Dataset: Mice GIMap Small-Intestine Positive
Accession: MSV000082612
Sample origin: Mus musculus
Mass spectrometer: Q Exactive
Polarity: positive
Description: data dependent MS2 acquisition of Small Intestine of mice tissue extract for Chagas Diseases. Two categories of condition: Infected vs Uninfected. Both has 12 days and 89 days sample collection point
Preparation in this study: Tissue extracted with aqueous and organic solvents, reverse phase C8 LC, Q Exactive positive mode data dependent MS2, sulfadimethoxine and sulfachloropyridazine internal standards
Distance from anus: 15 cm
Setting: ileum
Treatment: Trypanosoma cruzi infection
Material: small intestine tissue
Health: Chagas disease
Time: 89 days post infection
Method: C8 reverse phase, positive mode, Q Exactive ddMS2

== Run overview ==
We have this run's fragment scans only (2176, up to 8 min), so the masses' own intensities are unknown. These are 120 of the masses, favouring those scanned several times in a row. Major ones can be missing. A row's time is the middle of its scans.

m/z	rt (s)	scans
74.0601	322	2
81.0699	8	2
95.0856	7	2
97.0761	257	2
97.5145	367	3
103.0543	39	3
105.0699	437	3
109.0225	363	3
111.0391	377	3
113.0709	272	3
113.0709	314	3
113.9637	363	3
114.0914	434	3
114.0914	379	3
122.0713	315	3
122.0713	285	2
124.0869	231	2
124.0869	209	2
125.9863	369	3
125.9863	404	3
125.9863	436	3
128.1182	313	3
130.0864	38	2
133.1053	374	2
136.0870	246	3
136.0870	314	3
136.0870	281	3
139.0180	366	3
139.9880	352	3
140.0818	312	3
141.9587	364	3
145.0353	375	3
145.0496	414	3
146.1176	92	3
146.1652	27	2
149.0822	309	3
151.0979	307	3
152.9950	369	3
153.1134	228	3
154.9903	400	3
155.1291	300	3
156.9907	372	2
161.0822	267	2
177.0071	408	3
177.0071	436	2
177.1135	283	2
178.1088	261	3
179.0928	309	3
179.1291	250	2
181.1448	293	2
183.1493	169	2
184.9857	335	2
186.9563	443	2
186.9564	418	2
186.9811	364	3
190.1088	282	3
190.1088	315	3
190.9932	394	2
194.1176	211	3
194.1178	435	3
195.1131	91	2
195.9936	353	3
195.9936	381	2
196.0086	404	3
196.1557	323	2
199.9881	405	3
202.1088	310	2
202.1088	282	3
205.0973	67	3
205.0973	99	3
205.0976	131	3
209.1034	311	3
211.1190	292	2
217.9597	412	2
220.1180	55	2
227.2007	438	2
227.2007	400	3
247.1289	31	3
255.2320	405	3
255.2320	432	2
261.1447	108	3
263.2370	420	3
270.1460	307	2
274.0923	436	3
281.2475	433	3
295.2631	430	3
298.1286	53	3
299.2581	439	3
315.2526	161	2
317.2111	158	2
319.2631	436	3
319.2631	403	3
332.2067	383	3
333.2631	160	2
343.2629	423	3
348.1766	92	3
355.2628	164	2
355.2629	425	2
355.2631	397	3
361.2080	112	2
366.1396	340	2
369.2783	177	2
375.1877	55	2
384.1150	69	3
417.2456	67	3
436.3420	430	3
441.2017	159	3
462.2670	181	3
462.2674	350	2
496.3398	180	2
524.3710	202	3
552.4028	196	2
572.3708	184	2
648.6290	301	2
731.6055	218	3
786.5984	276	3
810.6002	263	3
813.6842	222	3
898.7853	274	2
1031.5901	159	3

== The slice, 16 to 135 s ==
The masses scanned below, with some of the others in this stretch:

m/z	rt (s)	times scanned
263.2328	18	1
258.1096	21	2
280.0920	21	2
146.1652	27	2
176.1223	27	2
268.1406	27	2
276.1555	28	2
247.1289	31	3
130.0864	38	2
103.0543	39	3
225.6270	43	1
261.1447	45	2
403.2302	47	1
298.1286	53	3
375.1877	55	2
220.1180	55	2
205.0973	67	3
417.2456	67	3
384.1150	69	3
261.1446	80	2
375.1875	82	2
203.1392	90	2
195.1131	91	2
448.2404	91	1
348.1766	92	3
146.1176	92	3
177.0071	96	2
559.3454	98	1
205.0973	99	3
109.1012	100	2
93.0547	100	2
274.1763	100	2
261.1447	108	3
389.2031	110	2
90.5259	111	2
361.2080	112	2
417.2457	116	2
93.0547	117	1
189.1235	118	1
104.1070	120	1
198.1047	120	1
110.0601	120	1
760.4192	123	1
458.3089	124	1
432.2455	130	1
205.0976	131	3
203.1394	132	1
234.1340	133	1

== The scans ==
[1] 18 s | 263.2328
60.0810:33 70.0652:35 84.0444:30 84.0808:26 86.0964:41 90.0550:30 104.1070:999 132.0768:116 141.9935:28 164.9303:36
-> Formula candidates: C13H31N2O3+ 0.33. Low-mass fragments fit 104.1070 C5H14NO+. Commonly read as 104.1070 (choline), though other structures fit.

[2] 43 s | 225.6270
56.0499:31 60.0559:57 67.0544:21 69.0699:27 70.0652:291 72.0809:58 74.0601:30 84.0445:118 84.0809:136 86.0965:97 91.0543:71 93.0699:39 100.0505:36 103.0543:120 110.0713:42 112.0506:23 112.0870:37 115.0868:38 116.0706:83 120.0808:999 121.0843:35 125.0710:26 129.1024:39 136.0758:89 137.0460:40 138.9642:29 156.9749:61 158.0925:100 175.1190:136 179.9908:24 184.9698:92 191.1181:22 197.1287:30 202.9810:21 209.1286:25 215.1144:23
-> Not annotated.

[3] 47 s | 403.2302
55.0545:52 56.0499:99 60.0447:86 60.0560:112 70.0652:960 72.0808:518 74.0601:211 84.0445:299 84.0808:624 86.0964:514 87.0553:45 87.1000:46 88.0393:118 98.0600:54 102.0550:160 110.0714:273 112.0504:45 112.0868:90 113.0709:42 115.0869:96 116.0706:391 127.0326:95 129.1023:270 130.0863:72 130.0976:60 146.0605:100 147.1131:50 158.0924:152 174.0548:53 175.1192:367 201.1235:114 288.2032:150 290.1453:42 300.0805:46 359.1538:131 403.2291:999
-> Tentatively leucylaspartylarginine, CC(C)CC(N)C(=O)NC(CC(=O)O)C(=O)NC(CCCN=C(N)N)C(=O)O or a related isomer (C16H30N6O6, [M+H]+). (p = 0.51). Class: Polypeptides.
Fragment ions: 55.0545 = C4H7+; 56.0499 = C3H6N+; 60.0447 = C2H6NO+; 70.0652 = C4H8N+; 72.0808 = C4H10N+; 74.0601 = C3H8NO+; 84.0445 = C4H6NO+; 84.0808 = C5H10N+; 86.0964 = C5H12N+; 87.0553 = C3H7N2O+; 88.0393 = C3H6NO2+; 98.0600 = C5H8NO+; 102.0550 = C4H8NO2+; 110.0714 = C5H8N3+; 112.0504 = C4H6N3O+; 112.0868 = C5H10N3+; 113.0709 = C5H9N2O+; 115.0869 = C5H11N2O+; 116.0706 = C5H10NO2+; 129.1023 = C6H13N2O+; 130.0863 = C6H12NO2+; 130.0976 = C5H12N3O+; 146.0605 = C9H8NO+; 147.1131 = C6H15N2O2+; 158.0924 = C6H12N3O2+; 174.0548 = C10H8NO2+; 175.1192 = C6H15N4O2+; 201.1235 = C9H17N2O3+; 288.2032 = C12H26N5O3+; 290.1453 = C10H20N5O5+; 403.2291 = C16H31N6O6+ precursor

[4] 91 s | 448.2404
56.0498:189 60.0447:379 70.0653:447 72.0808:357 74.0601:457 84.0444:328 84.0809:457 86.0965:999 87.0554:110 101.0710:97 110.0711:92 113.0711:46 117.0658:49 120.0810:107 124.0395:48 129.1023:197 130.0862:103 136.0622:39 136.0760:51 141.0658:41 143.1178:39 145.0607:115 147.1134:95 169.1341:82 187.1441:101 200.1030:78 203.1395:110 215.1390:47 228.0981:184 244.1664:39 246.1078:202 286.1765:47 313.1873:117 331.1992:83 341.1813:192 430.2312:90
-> Formula candidates: C18H34N5O8+ 0.69. The first would be C18H33N5O8 as [M+H]+. Under C18H34N5O8+: assigned ions: 430.2312 C18H32N5O7+, 341.1813 C15H25N4O5+, 313.1873 C14H25N4O4+, 286.1765 C13H24N3O4+, 246.1078 C9H16N3O5+, 228.0981 C9H14N3O4+, 215.1390 C10H19N2O3+, 203.1395 C9H19N2O3+, 200.1030 C8H14N3O3+, 187.1441 C9H19N2O2+, 169.1341 C9H17N2O+, 147.1134 C6H15N2O2+, 145.0607 C5H9N2O3+, 141.0658 C6H9N2O2+, 136.0760 C8H10NO+, 130.0862 C6H12NO2+, 129.1023 C6H13N2O+, 124.0395 C6H6NO2+, 120.0810 C8H10N+, 117.0658 C4H9N2O2+, 113.0711 C5H9N2O+, 110.0711 C5H8N3+, 101.0710 C4H9N2O+, 87.0554 C3H7N2O+, 86.0965 C5H12N+, 84.0809 C5H10N+, 84.0444 C4H6NO+, 74.0601 C3H8NO+, 72.0808 C4H10N+, 70.0653 C4H8N+, 60.0447 C2H6NO+, 56.0498 C3H6N+.

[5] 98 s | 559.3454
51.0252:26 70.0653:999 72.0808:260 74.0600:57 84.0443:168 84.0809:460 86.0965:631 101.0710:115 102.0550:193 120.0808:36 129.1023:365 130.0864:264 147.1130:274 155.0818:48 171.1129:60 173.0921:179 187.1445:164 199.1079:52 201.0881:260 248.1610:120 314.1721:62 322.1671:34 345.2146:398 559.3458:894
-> C25H47N6O8+; most likely C25H46N6O8 as [M+H]+. No structure assigned. (p = 0.87). Class: Polypeptides.
Fragment ions: 70.0653 = C4H8N+; 72.0808 = C4H10N+; 74.0600 = C3H8NO+; 84.0443 = C4H6NO+; 84.0809 = C5H10N+; 86.0965 = C5H12N+; 101.0710 = C4H9N2O+; 102.0550 = C4H8NO2+; 129.1023 = C6H13N2O+; 130.0864 = C6H12NO2+; 147.1130 = C6H15N2O2+; 155.0818 = C7H11N2O2+; 171.1129 = C8H15N2O2+; 173.0921 = C7H13N2O3+; 187.1445 = C9H19N2O2+; 199.1079 = C9H15N2O3+; 248.1610 = C10H22N3O4+; 314.1721 = C14H24N3O5+; 559.3458 = C25H47N6O8+ precursor

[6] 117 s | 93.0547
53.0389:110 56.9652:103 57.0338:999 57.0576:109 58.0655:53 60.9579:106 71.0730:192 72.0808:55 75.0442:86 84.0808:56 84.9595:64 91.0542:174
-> [M+H]+ of C3H8O3, probably Glycerol, OCC(O)CO. (p = 0.80). Class: Organooxygen compounds.
Fragment ions: 57.0338 = C3H5O+; 75.0442 = C3H7O2+
Chance of each structure for C3H8O3 [M+H]+: Glycerol, OCC(O)CO: 0.80; not listed: 0.20

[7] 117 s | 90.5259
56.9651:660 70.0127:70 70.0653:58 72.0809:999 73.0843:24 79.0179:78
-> Not annotated.

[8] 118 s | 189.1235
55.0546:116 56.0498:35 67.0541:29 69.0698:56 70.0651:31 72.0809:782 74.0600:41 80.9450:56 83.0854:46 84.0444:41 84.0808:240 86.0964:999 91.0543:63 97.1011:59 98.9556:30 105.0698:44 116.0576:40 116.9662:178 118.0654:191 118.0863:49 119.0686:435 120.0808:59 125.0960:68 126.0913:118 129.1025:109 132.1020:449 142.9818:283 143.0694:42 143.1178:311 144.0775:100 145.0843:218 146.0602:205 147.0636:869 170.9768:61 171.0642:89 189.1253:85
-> Tentatively Gly-Ile, CCC(C)C(NC(=O)CN)C(=O)O or a related isomer (C8H16N2O3, [M+H]+). (p = 0.56). Class: Carboxylic acids and derivatives.
Fragment ions: 55.0546 = C4H7+; 69.0698 = C5H9+; 72.0809 = C4H10N+; 74.0600 = C3H8NO+; 83.0854 = C6H11+; 84.0444 = C4H6NO+; 84.0808 = C5H10N+; 86.0964 = C5H12N+; 91.0543 = C7H7+; 97.1011 = C7H13+; 118.0654 = C8H8N+; 118.0863 = C5H12NO2+; 126.0913 = C7H12NO+; 129.1025 = C6H13N2O+; 132.1020 = C6H14NO2+; 143.0694 = C7H11O3+; 143.1178 = C7H15N2O+; 189.1253 = C8H17N2O3+ precursor

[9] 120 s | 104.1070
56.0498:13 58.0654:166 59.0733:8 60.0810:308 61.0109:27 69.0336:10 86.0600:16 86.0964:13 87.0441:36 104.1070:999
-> Tentatively Choline, C[N+](C)(C)CCO or a related isomer (C5H14NO, [M]+). (p = 0.67). Class: Organonitrogen compounds.
Fragment ions: 56.0498 = C3H6N+; 58.0654 = C3H8N+; 60.0810 = C3H10N+; 86.0964 = C5H12N+; 104.1070 = C5H14NO+ precursor
Chance of each structure for C5H14NO [M]+: Choline, C[N+](C)(C)CCO: 0.47; not listed: 0.53

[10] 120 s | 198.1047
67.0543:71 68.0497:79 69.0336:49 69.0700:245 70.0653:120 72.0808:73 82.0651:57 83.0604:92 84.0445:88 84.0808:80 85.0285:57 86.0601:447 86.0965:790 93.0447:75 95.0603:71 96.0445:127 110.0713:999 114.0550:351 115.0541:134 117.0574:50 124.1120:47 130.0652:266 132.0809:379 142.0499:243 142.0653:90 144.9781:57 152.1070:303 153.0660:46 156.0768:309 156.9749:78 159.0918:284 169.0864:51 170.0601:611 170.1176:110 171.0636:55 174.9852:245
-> Low-mass fragments fit 142.0653 C10H8N+, 110.0713 C5H8N3+, 95.0603 C5H7N2+, 93.0447 C5H5N2+, 86.0965 C5H12N+, 84.0808 C5H10N+, 83.0604 C4H7N2+, 82.0651 C5H8N+, 72.0808 C4H10N+, 70.0653 C4H8N+, 69.0700 C5H9+, 68.0497 C4H6N+, 67.0543 C5H7+. Commonly read as 110.0713 (histidine immonium), 86.0965 (leucine or isoleucine immonium), though other structures fit.

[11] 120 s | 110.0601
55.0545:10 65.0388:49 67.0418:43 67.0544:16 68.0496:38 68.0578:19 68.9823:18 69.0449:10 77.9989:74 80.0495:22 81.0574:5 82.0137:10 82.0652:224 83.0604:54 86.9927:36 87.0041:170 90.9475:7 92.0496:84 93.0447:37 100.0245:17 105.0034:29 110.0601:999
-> Best ion formula, uncertain: C6H8NO+. (p = 0.89).
Fragment ions: 55.0545 = C4H7+; 65.0388 = C5H5+; 67.0544 = C5H7+; 68.0496 = C4H6N+; 80.0495 = C5H6N+; 82.0652 = C5H8N+; 92.0496 = C6H6N+; 110.0601 = C6H8NO+ precursor

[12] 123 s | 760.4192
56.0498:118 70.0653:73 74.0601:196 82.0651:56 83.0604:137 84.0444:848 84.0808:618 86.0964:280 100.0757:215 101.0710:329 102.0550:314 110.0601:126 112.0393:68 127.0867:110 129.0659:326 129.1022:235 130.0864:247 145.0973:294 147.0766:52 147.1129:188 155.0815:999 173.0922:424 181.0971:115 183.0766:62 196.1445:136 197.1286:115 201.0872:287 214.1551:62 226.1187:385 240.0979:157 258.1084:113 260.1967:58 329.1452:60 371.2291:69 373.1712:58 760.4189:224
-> C32H58N9O12+; most likely C32H57N9O12 as [M+H]+. No structure assigned. (p = 0.83). Class: Carboxylic acids and derivatives.
Fragment ions: 56.0498 = C3H6N+; 70.0653 = C4H8N+; 74.0601 = C3H8NO+; 82.0651 = C5H8N+; 83.0604 = C4H7N2+; 84.0444 = C4H6NO+; 84.0808 = C5H10N+; 86.0964 = C5H12N+; 100.0757 = C5H10NO+; 101.0710 = C4H9N2O+; 102.0550 = C4H8NO2+; 110.0601 = C6H8NO+; 112.0393 = C5H6NO2+; 127.0867 = C6H11N2O+; 129.0659 = C5H9N2O2+; 129.1022 = C6H13N2O+; 130.0864 = C6H12NO2+; 145.0973 = C6H13N2O2+; 147.0766 = C5H11N2O3+; 147.1129 = C6H15N2O2+; 155.0815 = C7H11N2O2+; 173.0922 = C7H13N2O3+; 181.0971 = C9H13N2O2+; 183.0766 = C8H11N2O3+; 196.1445 = C10H18N3O+; 197.1286 = C10H17N2O2+; 201.0872 = C8H13N2O4+; 214.1551 = C10H20N3O2+; 226.1187 = C10H16N3O3+; 240.0979 = C10H14N3O4+; 258.1084 = C10H16N3O5+; 260.1967 = C12H26N3O3+; 760.4189 = C32H58N9O12+ precursor

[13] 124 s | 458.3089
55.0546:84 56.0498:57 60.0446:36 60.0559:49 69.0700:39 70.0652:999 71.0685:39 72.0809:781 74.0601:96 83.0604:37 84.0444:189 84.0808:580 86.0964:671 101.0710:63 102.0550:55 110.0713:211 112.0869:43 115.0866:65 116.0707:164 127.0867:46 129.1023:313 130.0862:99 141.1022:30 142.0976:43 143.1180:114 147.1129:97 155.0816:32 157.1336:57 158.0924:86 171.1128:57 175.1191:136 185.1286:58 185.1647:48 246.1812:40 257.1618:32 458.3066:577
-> C20H40N7O5+; most likely C20H39N7O5 as [M+H]+. No structure assigned. (p = 0.87). Class: Polypeptides. This scan alone may not settle the call.
Fragment ions: 55.0546 = C4H7+; 56.0498 = C3H6N+; 70.0652 = C4H8N+; 72.0809 = C4H10N+; 74.0601 = C3H8NO+; 84.0444 = C4H6NO+; 84.0808 = C5H10N+; 86.0964 = C5H12N+; 101.0710 = C4H9N2O+; 102.0550 = C4H8NO2+; 110.0713 = C5H8N3+; 112.0869 = C5H10N3+; 115.0866 = C5H11N2O+; 116.0707 = C5H10NO2+; 127.0867 = C6H11N2O+; 129.1023 = C6H13N2O+; 130.0862 = C6H12NO2+; 142.0976 = C6H12N3O+; 143.1180 = C7H15N2O+; 147.1129 = C6H15N2O2+; 157.1336 = C8H17N2O+; 158.0924 = C6H12N3O2+; 171.1128 = C8H15N2O2+; 175.1191 = C6H15N4O2+; 185.1286 = C9H17N2O2+; 185.1647 = C10H21N2O+; 246.1812 = C11H24N3O3+; 458.3066 = C20H40N7O5+ precursor

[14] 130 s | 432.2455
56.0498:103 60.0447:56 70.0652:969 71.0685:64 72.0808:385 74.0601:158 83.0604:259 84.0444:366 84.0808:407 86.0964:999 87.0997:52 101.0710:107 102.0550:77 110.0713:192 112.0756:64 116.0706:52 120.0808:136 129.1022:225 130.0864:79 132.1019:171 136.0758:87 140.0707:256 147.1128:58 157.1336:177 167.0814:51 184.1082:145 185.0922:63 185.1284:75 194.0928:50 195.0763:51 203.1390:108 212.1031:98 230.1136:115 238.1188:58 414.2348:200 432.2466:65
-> Best ion formula, uncertain: C18H34N5O7+. (p = 0.69).
Fragment ions: 56.0498 = C3H6N+; 60.0447 = C2H6NO+; 70.0652 = C4H8N+; 72.0808 = C4H10N+; 74.0601 = C3H8NO+; 83.0604 = C4H7N2+; 84.0444 = C4H6NO+; 84.0808 = C5H10N+; 86.0964 = C5H12N+; 101.0710 = C4H9N2O+; 102.0550 = C4H8NO2+; 110.0713 = C5H8N3+; 112.0756 = C6H10NO+; 116.0706 = C5H10NO2+; 120.0808 = C8H10N+; 129.1022 = C6H13N2O+; 130.0864 = C6H12NO2+; 132.1019 = C6H14NO2+; 136.0758 = C8H10NO+; 140.0707 = C7H10NO2+; 147.1128 = C6H15N2O2+; 157.1336 = C8H17N2O+; 167.0814 = C8H11N2O2+; 184.1082 = C8H14N3O2+; 185.0922 = C8H13N2O3+; 185.1284 = C9H17N2O2+; 194.0928 = C9H12N3O2+; 195.0763 = C9H11N2O3+; 203.1390 = C9H19N2O3+; 212.1031 = C9H14N3O3+; 230.1136 = C9H16N3O4+; 238.1188 = C11H16N3O3+; 414.2348 = C18H32N5O6+; 432.2466 = C18H34N5O7+ precursor

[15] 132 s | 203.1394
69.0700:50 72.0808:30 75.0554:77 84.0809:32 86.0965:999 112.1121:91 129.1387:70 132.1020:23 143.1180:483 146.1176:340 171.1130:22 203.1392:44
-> Tentatively methyl (2S)-2-[(2-aminoacetyl)amino]-4-methylpentanoate, COC(=O)C(CC(C)C)NC(=O)CN or a related isomer (C9H18N2O3, [M+H]+). (p = 0.65). Class: Carboxylic acids and derivatives.
Fragment ions: 69.0700 = C5H9+; 75.0554 = C2H7N2O+; 86.0965 = C5H12N+; 112.1121 = C7H14N+; 129.1387 = C7H17N2+; 143.1180 = C7H15N2O+; 146.1176 = C7H16NO2+; 203.1392 = C9H19N2O3+ precursor

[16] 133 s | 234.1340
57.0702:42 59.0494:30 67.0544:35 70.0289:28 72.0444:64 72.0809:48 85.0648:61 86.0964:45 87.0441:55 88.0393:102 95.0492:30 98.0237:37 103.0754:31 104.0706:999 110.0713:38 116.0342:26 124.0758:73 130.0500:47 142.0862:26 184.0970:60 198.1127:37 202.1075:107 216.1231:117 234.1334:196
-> Tentatively Methyl pantothenate, COC(=O)CCNC(=O)C(O)C(C)(C)CO (C10H19NO5, [M+H]+). (p = 0.64). Class: Carboxylic acids and derivatives.
Fragment ions: 57.0702 = C4H9+; 72.0444 = C3H6NO+; 72.0809 = C4H10N+; 85.0648 = C5H9O+; 86.0964 = C5H12N+; 87.0441 = C4H7O2+; 88.0393 = C3H6NO2+; 104.0706 = C4H10NO2+; 124.0758 = C7H10NO+; 130.0500 = C5H8NO3+; 184.0970 = C9H14NO3+; 202.1075 = C9H16NO4+; 216.1231 = C10H18NO4+; 234.1334 = C10H20NO5+ precursor
Chance of each structure for C10H19NO5 [M+H]+: Methyl pantothenate, COC(=O)CCNC(=O)C(O)C(C)(C)CO: 0.64; not listed: 0.36

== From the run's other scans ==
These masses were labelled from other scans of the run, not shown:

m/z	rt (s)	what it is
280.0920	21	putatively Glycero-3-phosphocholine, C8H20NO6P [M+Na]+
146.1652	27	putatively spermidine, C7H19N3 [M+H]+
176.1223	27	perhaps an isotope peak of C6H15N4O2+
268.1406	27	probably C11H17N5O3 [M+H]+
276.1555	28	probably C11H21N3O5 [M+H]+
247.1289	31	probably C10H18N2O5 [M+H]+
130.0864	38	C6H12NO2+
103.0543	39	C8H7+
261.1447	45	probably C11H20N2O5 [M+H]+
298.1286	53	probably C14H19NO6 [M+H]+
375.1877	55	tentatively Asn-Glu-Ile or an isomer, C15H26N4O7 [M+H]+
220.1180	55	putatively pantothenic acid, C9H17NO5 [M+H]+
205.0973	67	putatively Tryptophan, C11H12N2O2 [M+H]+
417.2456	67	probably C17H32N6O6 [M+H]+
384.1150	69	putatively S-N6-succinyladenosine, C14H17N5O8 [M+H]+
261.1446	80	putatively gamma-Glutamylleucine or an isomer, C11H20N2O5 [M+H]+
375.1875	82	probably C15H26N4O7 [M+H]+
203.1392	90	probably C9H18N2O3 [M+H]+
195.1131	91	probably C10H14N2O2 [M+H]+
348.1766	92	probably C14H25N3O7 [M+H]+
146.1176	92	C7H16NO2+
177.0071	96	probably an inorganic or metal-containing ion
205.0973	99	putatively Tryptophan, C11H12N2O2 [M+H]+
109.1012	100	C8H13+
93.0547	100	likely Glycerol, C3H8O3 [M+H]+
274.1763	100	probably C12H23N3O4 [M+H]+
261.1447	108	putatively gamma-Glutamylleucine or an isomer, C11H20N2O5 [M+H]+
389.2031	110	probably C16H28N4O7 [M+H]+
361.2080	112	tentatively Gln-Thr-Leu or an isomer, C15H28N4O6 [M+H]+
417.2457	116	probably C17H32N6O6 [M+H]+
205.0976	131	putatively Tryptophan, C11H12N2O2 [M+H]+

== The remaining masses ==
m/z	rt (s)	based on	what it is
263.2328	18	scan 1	no label
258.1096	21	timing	probably [M+H]+ of the molecule that gives 280.0920 (putatively Glycero-3-phosphocholine)
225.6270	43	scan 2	no label
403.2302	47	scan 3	tentatively leucylaspartylarginine or an isomer, C16H30N6O6 [M+H]+
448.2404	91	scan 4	no label
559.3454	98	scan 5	probably C25H46N6O8 [M+H]+
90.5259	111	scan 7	no label
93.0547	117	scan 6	likely Glycerol, C3H8O3 [M+H]+
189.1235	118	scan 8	tentatively Gly-Ile or an isomer, C8H16N2O3 [M+H]+
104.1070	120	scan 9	tentatively Choline or an isomer, C5H14NO [M]+
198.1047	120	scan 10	no label
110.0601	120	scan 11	tentatively C6H8NO+
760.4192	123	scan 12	probably C32H57N9O12 [M+H]+
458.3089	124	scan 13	probably C20H39N7O5 [M+H]+
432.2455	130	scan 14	tentatively C18H34N5O7+
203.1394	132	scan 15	tentatively methyl (2S)-2-[(2-aminoacetyl)amino]-4-methylpentanoate or an isomer, C9H18N2O3 [M+H]+
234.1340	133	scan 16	tentatively Methyl pantothenate, C10H19NO5 [M+H]+

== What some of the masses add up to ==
- At 21 s, 2 masses probably come from one molecule, putatively Glycero-3-phosphocholine (C8H20NO6P): 280.0920 [M+Na]+ and 258.1096 [M+H]+.